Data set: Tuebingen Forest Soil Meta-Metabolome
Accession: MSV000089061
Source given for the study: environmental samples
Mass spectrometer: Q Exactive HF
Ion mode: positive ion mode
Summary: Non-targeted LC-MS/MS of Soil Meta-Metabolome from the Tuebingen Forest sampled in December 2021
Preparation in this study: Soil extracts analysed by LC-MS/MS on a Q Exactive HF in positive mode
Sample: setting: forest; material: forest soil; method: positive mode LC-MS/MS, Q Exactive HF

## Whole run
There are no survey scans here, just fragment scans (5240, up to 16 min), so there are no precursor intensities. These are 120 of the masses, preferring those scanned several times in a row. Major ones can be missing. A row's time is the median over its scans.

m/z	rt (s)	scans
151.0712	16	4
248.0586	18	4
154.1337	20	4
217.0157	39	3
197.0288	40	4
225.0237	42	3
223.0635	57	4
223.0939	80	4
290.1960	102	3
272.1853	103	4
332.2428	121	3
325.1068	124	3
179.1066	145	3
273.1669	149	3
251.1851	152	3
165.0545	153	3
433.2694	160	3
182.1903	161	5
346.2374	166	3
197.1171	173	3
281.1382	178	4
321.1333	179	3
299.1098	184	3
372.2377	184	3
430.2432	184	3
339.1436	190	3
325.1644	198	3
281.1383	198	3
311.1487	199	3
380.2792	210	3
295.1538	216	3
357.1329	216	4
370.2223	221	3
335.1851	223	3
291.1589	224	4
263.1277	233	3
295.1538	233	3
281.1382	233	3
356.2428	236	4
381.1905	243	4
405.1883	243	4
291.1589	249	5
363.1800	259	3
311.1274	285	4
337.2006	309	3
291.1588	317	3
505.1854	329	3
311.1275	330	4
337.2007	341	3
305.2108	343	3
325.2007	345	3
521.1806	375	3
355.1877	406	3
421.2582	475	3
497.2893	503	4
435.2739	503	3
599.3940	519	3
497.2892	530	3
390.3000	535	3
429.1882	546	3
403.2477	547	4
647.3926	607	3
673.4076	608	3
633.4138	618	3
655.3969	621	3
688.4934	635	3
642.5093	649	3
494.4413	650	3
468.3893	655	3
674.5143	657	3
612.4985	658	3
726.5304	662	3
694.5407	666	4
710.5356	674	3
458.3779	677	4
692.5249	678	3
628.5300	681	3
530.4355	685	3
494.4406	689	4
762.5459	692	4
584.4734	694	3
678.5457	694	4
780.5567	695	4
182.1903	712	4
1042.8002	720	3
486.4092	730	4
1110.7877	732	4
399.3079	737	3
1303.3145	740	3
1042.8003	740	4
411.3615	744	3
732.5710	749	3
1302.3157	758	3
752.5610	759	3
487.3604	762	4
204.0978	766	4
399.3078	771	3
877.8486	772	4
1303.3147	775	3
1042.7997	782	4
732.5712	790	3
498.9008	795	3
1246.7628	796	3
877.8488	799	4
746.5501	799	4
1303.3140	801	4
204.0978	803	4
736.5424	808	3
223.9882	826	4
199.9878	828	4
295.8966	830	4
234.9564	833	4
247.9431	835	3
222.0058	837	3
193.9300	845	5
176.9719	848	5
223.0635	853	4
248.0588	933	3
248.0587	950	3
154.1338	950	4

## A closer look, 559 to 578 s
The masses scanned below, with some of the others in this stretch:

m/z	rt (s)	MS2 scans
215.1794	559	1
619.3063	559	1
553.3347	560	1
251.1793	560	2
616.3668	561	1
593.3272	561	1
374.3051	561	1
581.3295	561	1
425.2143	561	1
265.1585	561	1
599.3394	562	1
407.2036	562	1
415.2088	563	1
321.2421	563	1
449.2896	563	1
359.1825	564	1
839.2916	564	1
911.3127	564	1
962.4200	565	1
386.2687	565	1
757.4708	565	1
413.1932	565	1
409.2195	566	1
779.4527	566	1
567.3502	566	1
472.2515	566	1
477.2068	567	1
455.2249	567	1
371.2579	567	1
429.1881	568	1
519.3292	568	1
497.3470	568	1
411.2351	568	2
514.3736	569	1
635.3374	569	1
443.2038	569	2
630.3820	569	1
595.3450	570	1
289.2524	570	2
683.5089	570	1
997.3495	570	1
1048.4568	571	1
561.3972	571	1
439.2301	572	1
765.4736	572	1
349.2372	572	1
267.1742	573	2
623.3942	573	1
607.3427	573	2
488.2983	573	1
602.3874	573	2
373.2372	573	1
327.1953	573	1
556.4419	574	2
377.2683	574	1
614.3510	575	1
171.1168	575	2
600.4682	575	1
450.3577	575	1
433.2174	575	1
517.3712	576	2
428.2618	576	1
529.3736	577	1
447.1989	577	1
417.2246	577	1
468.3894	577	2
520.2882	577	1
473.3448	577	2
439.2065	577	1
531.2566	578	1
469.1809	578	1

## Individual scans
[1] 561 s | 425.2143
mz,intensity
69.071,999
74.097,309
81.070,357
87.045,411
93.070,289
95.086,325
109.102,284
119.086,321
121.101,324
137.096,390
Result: Small ions: 137.096 C9H13O+, 119.086 C9H11+, 109.102 C8H13+, 95.086 C7H11+, 93.070 C7H9+, 87.045 C4H7O2+. No formula scored well. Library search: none.

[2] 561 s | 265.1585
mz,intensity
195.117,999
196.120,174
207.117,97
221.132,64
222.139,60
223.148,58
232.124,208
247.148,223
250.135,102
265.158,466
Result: The ion is C19H21O+. (p = 0.99).
Fragment ions:
  m/z 195.117 C15H15+ (C4H6O lost)
  m/z 207.117 C16H15+ (C3H6O lost)
  m/z 221.132 C17H17+ (C2H4O lost)
  m/z 223.148 C17H19+ (C2H2O lost)
  m/z 232.124 C18H16+•
  m/z 247.148 C19H19+ (H2O lost)
  m/z 250.135 C18H18O+•
  m/z 265.158 precursor

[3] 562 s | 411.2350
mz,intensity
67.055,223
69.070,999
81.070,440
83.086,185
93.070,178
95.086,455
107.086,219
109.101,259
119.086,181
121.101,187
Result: Small ions: 119.086 C9H11+, 109.101 C8H13+, 107.086 C8H11+, 95.086 C7H11+, 93.070 C7H9+, 83.086 C6H11+, 81.070 C6H9+. No formula scored well. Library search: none.

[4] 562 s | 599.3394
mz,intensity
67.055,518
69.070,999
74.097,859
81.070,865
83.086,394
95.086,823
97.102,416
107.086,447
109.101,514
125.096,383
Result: Small ions: 125.096 C8H13O+, 109.101 C8H13+, 107.086 C8H11+, 97.102 C7H13+, 95.086 C7H11+, 83.086 C6H11+, 81.070 C6H9+. No formula scored well. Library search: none.

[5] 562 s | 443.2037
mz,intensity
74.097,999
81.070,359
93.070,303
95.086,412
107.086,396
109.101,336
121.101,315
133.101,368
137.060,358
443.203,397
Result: Small ions: 109.101 C8H13+, 107.086 C8H11+, 95.086 C7H11+, 93.070 C7H9+, 81.070 C6H9+. No formula scored well. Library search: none.

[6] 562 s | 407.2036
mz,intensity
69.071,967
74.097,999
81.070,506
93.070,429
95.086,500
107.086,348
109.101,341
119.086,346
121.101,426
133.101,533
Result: Small ions: 119.086 C9H11+, 109.101 C8H13+, 107.086 C8H11+, 95.086 C7H11+, 93.070 C7H9+, 81.070 C6H9+. No formula scored well. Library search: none.

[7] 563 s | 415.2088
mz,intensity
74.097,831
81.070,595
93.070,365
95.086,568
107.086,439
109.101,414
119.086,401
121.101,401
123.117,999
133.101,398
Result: Ion C22H32NaO6+, likely [M+Na]+ of C22H32O6; structure open. (p = 0.92).
Fragment ions:
  m/z 81.070 C6H9+
  m/z 93.070 C7H9+
  m/z 95.086 C7H11+
  m/z 107.086 C8H11+
  m/z 109.101 C8H13+
  m/z 119.086 C9H11+
  m/z 123.117 C9H15+

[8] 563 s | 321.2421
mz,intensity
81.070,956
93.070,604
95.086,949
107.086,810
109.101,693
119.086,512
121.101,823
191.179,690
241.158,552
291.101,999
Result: Ion C20H33O3+, likely [M+H]+ of C20H32O3; structure open. (p = 0.91).
Fragment ions:
  m/z 81.070 C6H9+
  m/z 93.070 C7H9+
  m/z 95.086 C7H11+
  m/z 107.086 C8H11+
  m/z 109.101 C8H13+
  m/z 119.086 C9H11+
  m/z 191.179 C14H23+
  m/z 241.158 C17H21O+

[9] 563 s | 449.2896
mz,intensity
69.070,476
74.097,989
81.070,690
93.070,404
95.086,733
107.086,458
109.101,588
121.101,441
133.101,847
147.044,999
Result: The ion is C26H41O6+. (p = 1.00).
Fragment ions:
  m/z 69.070 C5H9+
  m/z 81.070 C6H9+
  m/z 93.070 C7H9+
  m/z 95.086 C7H11+
  m/z 107.086 C8H11+
  m/z 109.101 C8H13+
  m/z 147.044 C9H7O2+

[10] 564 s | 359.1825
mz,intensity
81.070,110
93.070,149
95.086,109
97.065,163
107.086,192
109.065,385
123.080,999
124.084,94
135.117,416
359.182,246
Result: Tentative composition C19H28NaO5+. This ion alone may not settle the call. (p = 0.89).
Fragment ions:
  m/z 81.070 C6H9+
  m/z 93.070 C7H9+
  m/z 95.086 C7H11+
  m/z 97.065 C6H9O+
  m/z 107.086 C8H11+
  m/z 109.065 C7H9O+
  m/z 123.080 C8H11O+
  m/z 359.182 precursor

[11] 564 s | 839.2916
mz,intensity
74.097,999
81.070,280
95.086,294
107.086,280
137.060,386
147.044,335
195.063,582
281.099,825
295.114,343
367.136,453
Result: Small ions: 107.086 C8H11+, 95.086 C7H11+, 81.070 C6H9+. No formula scored well. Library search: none.

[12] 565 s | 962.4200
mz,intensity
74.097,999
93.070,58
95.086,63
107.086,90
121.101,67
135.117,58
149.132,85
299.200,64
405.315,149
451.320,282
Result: Small ions: 149.132 C11H17+, 107.086 C8H11+, 95.086 C7H11+, 93.070 C7H9+, 74.097 C4H12N+. No formula scored well. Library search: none.

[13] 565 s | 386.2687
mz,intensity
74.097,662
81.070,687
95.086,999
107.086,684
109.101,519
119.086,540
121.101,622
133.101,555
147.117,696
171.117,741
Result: The ion is C24H36NO3+. (p = 0.96).
Fragment ions:
  m/z 74.097 C4H12N+
  m/z 81.070 C6H9+
  m/z 95.086 C7H11+
  m/z 107.086 C8H11+
  m/z 109.101 C8H13+
  m/z 119.086 C9H11+

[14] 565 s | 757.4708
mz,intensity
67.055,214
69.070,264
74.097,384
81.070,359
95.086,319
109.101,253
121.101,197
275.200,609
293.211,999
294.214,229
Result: Small ions: 109.101 C8H13+, 95.086 C7H11+, 81.070 C6H9+. No formula scored well. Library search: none.

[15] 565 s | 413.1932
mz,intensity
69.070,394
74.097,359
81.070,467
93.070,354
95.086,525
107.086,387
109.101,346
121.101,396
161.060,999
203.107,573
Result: Tentative composition C22H30NaO6+. (p = 0.58).
Fragment ions:
  m/z 69.070 C5H9+
  m/z 81.070 C6H9+
  m/z 93.070 C7H9+
  m/z 95.086 C7H11+
  m/z 107.086 C8H11+
  m/z 109.101 C8H13+
  m/z 161.060 C10H9O2+
  m/z 203.107 C13H15O2+

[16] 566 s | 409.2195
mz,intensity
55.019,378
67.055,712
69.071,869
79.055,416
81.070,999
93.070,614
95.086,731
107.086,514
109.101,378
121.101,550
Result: Tentative composition C20H34NaO7+. This spectrum alone may not be enough to confirm it. (p = 0.63).
Fragment ions:
  m/z 55.019 C3H3O+
  m/z 67.055 C5H7+
  m/z 69.071 C5H9+
  m/z 79.055 C6H7+
  m/z 81.070 C6H9+
  m/z 93.070 C7H9+
  m/z 95.086 C7H11+
  m/z 107.086 C8H11+
  m/z 109.101 C8H13+

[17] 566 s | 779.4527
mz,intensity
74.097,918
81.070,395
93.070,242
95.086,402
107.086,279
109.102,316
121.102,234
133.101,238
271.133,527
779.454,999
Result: Small ions: 109.102 C8H13+, 107.086 C8H11+, 95.086 C7H11+, 93.070 C7H9+, 81.070 C6H9+. No formula scored well. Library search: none.

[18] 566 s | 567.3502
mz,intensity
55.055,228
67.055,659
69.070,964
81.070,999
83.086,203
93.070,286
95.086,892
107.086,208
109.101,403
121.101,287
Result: Small ions: 109.101 C8H13+, 107.086 C8H11+, 95.086 C7H11+, 93.070 C7H9+, 83.086 C6H11+, 81.070 C6H9+. No formula scored well. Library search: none.

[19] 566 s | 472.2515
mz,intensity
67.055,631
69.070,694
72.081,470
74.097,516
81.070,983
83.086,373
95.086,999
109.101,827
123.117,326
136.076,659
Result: Small ions: 136.076 C8H10NO+, 123.117 C9H15+, 109.101 C8H13+, 95.086 C7H11+, 83.086 C6H11+, 81.070 C6H9+. Commonly read as 136.076 (tyrosine immonium), though other structures fit. Ranked ion formulas (unconfirmed): C27H38NO4S+, score 0.36. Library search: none.

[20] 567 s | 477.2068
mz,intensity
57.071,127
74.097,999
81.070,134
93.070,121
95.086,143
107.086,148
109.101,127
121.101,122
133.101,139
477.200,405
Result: Small ions: 109.101 C8H13+, 107.086 C8H11+, 95.086 C7H11+, 93.070 C7H9+, 81.070 C6H9+, 74.097 C4H12N+. Ranked ion formulas (unconfirmed): C20H33N2O11+, score 0.18. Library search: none.

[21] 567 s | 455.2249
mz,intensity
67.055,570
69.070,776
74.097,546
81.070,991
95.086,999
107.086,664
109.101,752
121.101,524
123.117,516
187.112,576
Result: Small ions: 123.117 C9H15+, 109.101 C8H13+, 107.086 C8H11+, 95.086 C7H11+, 81.070 C6H9+, 74.097 C4H12N+. No formula scored well. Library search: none.

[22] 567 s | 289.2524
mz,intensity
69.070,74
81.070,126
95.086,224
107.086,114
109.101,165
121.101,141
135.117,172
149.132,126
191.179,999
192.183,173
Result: The ion is C20H33O+. (p = 1.00).
Fragment ions:
  m/z 69.070 C5H9+
  m/z 81.070 C6H9+
  m/z 95.086 C7H11+
  m/z 107.086 C8H11+
  m/z 109.101 C8H13+
  m/z 149.132 C11H17+
  m/z 191.179 C14H23+ (C6H10O lost)

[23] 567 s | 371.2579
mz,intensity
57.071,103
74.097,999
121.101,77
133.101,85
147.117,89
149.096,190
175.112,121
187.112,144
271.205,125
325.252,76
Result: Tentative composition C24H35O3+. Much of the strong signal is not assigned to this ion.

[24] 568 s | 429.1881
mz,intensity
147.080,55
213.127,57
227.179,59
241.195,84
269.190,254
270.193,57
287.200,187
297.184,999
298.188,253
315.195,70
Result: Ranked ion formulas (unconfirmed): C22H30NaO7+, score 0.25. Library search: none.

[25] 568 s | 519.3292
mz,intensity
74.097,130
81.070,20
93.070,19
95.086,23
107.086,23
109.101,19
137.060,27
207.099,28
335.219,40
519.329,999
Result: Tentative composition C28H48NaO7+. This ion alone may not settle the call. (p = 0.77).
Fragment ions:
  m/z 81.070 C6H9+
  m/z 93.070 C7H9+
  m/z 95.086 C7H11+
  m/z 107.086 C8H11+
  m/z 109.101 C8H13+
  m/z 137.060 C8H9O2+
  m/z 207.099 C10H16NaO3+
  m/z 335.219 C18H32NaO4+
  m/z 519.329 precursor

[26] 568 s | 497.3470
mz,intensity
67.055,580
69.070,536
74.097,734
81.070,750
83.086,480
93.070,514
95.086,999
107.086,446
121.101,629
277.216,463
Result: Tentative composition C28H49O7+. This ion alone may not settle the call. (p = 0.75).
Fragment ions:
  m/z 67.055 C5H7+
  m/z 69.070 C5H9+
  m/z 81.070 C6H9+
  m/z 83.086 C6H11+
  m/z 93.070 C7H9+
  m/z 95.086 C7H11+
  m/z 107.086 C8H11+
  m/z 277.216 C18H29O2+

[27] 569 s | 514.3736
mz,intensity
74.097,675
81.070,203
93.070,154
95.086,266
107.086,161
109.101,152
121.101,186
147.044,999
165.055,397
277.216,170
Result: Tentative composition C28H52NO7+. (p = 0.78).
Fragment ions:
  m/z 74.097 C4H12N+
  m/z 81.070 C6H9+
  m/z 93.070 C7H9+
  m/z 95.086 C7H11+
  m/z 107.086 C8H11+
  m/z 109.101 C8H13+
  m/z 147.044 C9H7O2+
  m/z 165.055 C9H9O3+
  m/z 277.216 C18H29O2+

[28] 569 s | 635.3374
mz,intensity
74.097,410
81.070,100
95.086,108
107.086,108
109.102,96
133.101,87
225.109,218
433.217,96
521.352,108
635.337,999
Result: Small ions: 109.102 C8H13+, 107.086 C8H11+, 95.086 C7H11+, 81.070 C6H9+. No formula scored well. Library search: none.

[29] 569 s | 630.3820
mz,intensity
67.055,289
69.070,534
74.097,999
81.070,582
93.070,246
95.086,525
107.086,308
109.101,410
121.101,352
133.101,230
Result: Small ions: 109.101 C8H13+, 107.086 C8H11+, 95.086 C7H11+, 93.070 C7H9+, 81.070 C6H9+. No formula scored well. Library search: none.

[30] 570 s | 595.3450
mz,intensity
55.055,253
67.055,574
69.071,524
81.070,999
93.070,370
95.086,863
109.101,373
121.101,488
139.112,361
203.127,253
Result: Small ions: 139.112 C9H15O+, 109.101 C8H13+, 95.086 C7H11+, 93.070 C7H9+, 81.070 C6H9+. No formula scored well. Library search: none.

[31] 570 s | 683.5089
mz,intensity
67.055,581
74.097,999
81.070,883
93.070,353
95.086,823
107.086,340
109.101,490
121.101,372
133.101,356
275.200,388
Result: Small ions: 109.101 C8H13+, 107.086 C8H11+, 95.086 C7H11+, 93.070 C7H9+, 81.070 C6H9+. No formula scored well. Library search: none.

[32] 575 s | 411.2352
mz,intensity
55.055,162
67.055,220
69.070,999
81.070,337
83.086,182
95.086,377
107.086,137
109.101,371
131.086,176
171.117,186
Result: Small ions: 109.101 C8H13+, 107.086 C8H11+, 95.086 C7H11+, 83.086 C6H11+, 81.070 C6H9+. No formula scored well. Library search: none.

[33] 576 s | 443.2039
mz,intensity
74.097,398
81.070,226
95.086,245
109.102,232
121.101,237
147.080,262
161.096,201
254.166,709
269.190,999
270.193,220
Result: Small ions: 109.102 C8H13+, 95.086 C7H11+, 81.070 C6H9+. No formula scored well. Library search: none.

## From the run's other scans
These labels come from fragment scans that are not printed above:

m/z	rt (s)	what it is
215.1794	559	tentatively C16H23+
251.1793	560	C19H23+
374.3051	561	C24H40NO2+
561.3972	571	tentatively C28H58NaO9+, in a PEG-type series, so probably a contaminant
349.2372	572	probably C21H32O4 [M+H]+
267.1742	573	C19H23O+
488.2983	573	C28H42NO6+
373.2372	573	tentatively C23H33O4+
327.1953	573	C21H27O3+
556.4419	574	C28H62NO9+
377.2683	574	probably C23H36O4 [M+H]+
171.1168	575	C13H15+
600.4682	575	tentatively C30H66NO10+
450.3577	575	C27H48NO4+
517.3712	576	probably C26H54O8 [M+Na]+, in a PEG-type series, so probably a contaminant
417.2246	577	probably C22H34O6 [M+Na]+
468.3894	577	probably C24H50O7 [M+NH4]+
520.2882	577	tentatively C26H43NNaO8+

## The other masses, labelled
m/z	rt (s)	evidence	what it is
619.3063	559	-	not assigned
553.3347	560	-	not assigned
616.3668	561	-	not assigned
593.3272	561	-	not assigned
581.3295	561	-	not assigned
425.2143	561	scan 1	not assigned
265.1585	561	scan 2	C19H21O+
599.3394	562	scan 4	not assigned
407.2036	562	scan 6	not assigned
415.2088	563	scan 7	probably C22H32O6 [M+Na]+
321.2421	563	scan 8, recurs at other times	probably C20H32O3 [M+H]+ (perhaps background, or a peak's tail)
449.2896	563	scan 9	C26H41O6+
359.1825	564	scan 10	tentatively C19H28NaO5+
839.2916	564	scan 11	not assigned
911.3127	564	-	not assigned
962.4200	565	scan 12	not assigned
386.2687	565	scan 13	C24H36NO3+
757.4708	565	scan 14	not assigned
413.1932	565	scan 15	tentatively C22H30NaO6+
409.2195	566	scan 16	tentatively C20H34NaO7+
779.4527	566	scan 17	not assigned
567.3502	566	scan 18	not assigned
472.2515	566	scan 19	not assigned
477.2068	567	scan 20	not assigned
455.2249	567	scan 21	not assigned
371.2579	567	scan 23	tentatively C24H35O3+ (the spectrum may be mixed)
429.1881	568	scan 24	not assigned
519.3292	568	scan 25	tentatively C28H48NaO7+
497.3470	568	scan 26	tentatively C28H49O7+
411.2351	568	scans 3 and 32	not assigned
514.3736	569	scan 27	tentatively C28H52NO7+
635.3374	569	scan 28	not assigned
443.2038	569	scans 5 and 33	not assigned
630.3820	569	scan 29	not assigned
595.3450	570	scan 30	not assigned
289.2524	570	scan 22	C20H33O+
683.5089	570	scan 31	not assigned
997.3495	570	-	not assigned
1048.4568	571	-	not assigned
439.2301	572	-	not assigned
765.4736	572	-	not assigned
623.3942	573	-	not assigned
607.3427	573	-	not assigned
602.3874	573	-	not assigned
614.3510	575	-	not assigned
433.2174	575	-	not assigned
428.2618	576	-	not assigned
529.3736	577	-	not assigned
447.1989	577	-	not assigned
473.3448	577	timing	probably [M+Na]+ of the molecule that gives 468.3894 (C24H50O7)
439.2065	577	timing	probably [M+2Na-H]+ of the molecule that gives 417.2246 (C22H34O6)
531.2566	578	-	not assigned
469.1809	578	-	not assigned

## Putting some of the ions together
- At 577 s, 2 masses probably come from one molecule, C22H34O6: 417.2246 [M+Na]+ and 439.2065 [M+2Na-H]+.
- At 577 s, 2 masses probably come from one molecule, C24H50O7: 468.3894 [M+NH4]+ and 473.3448 [M+Na]+.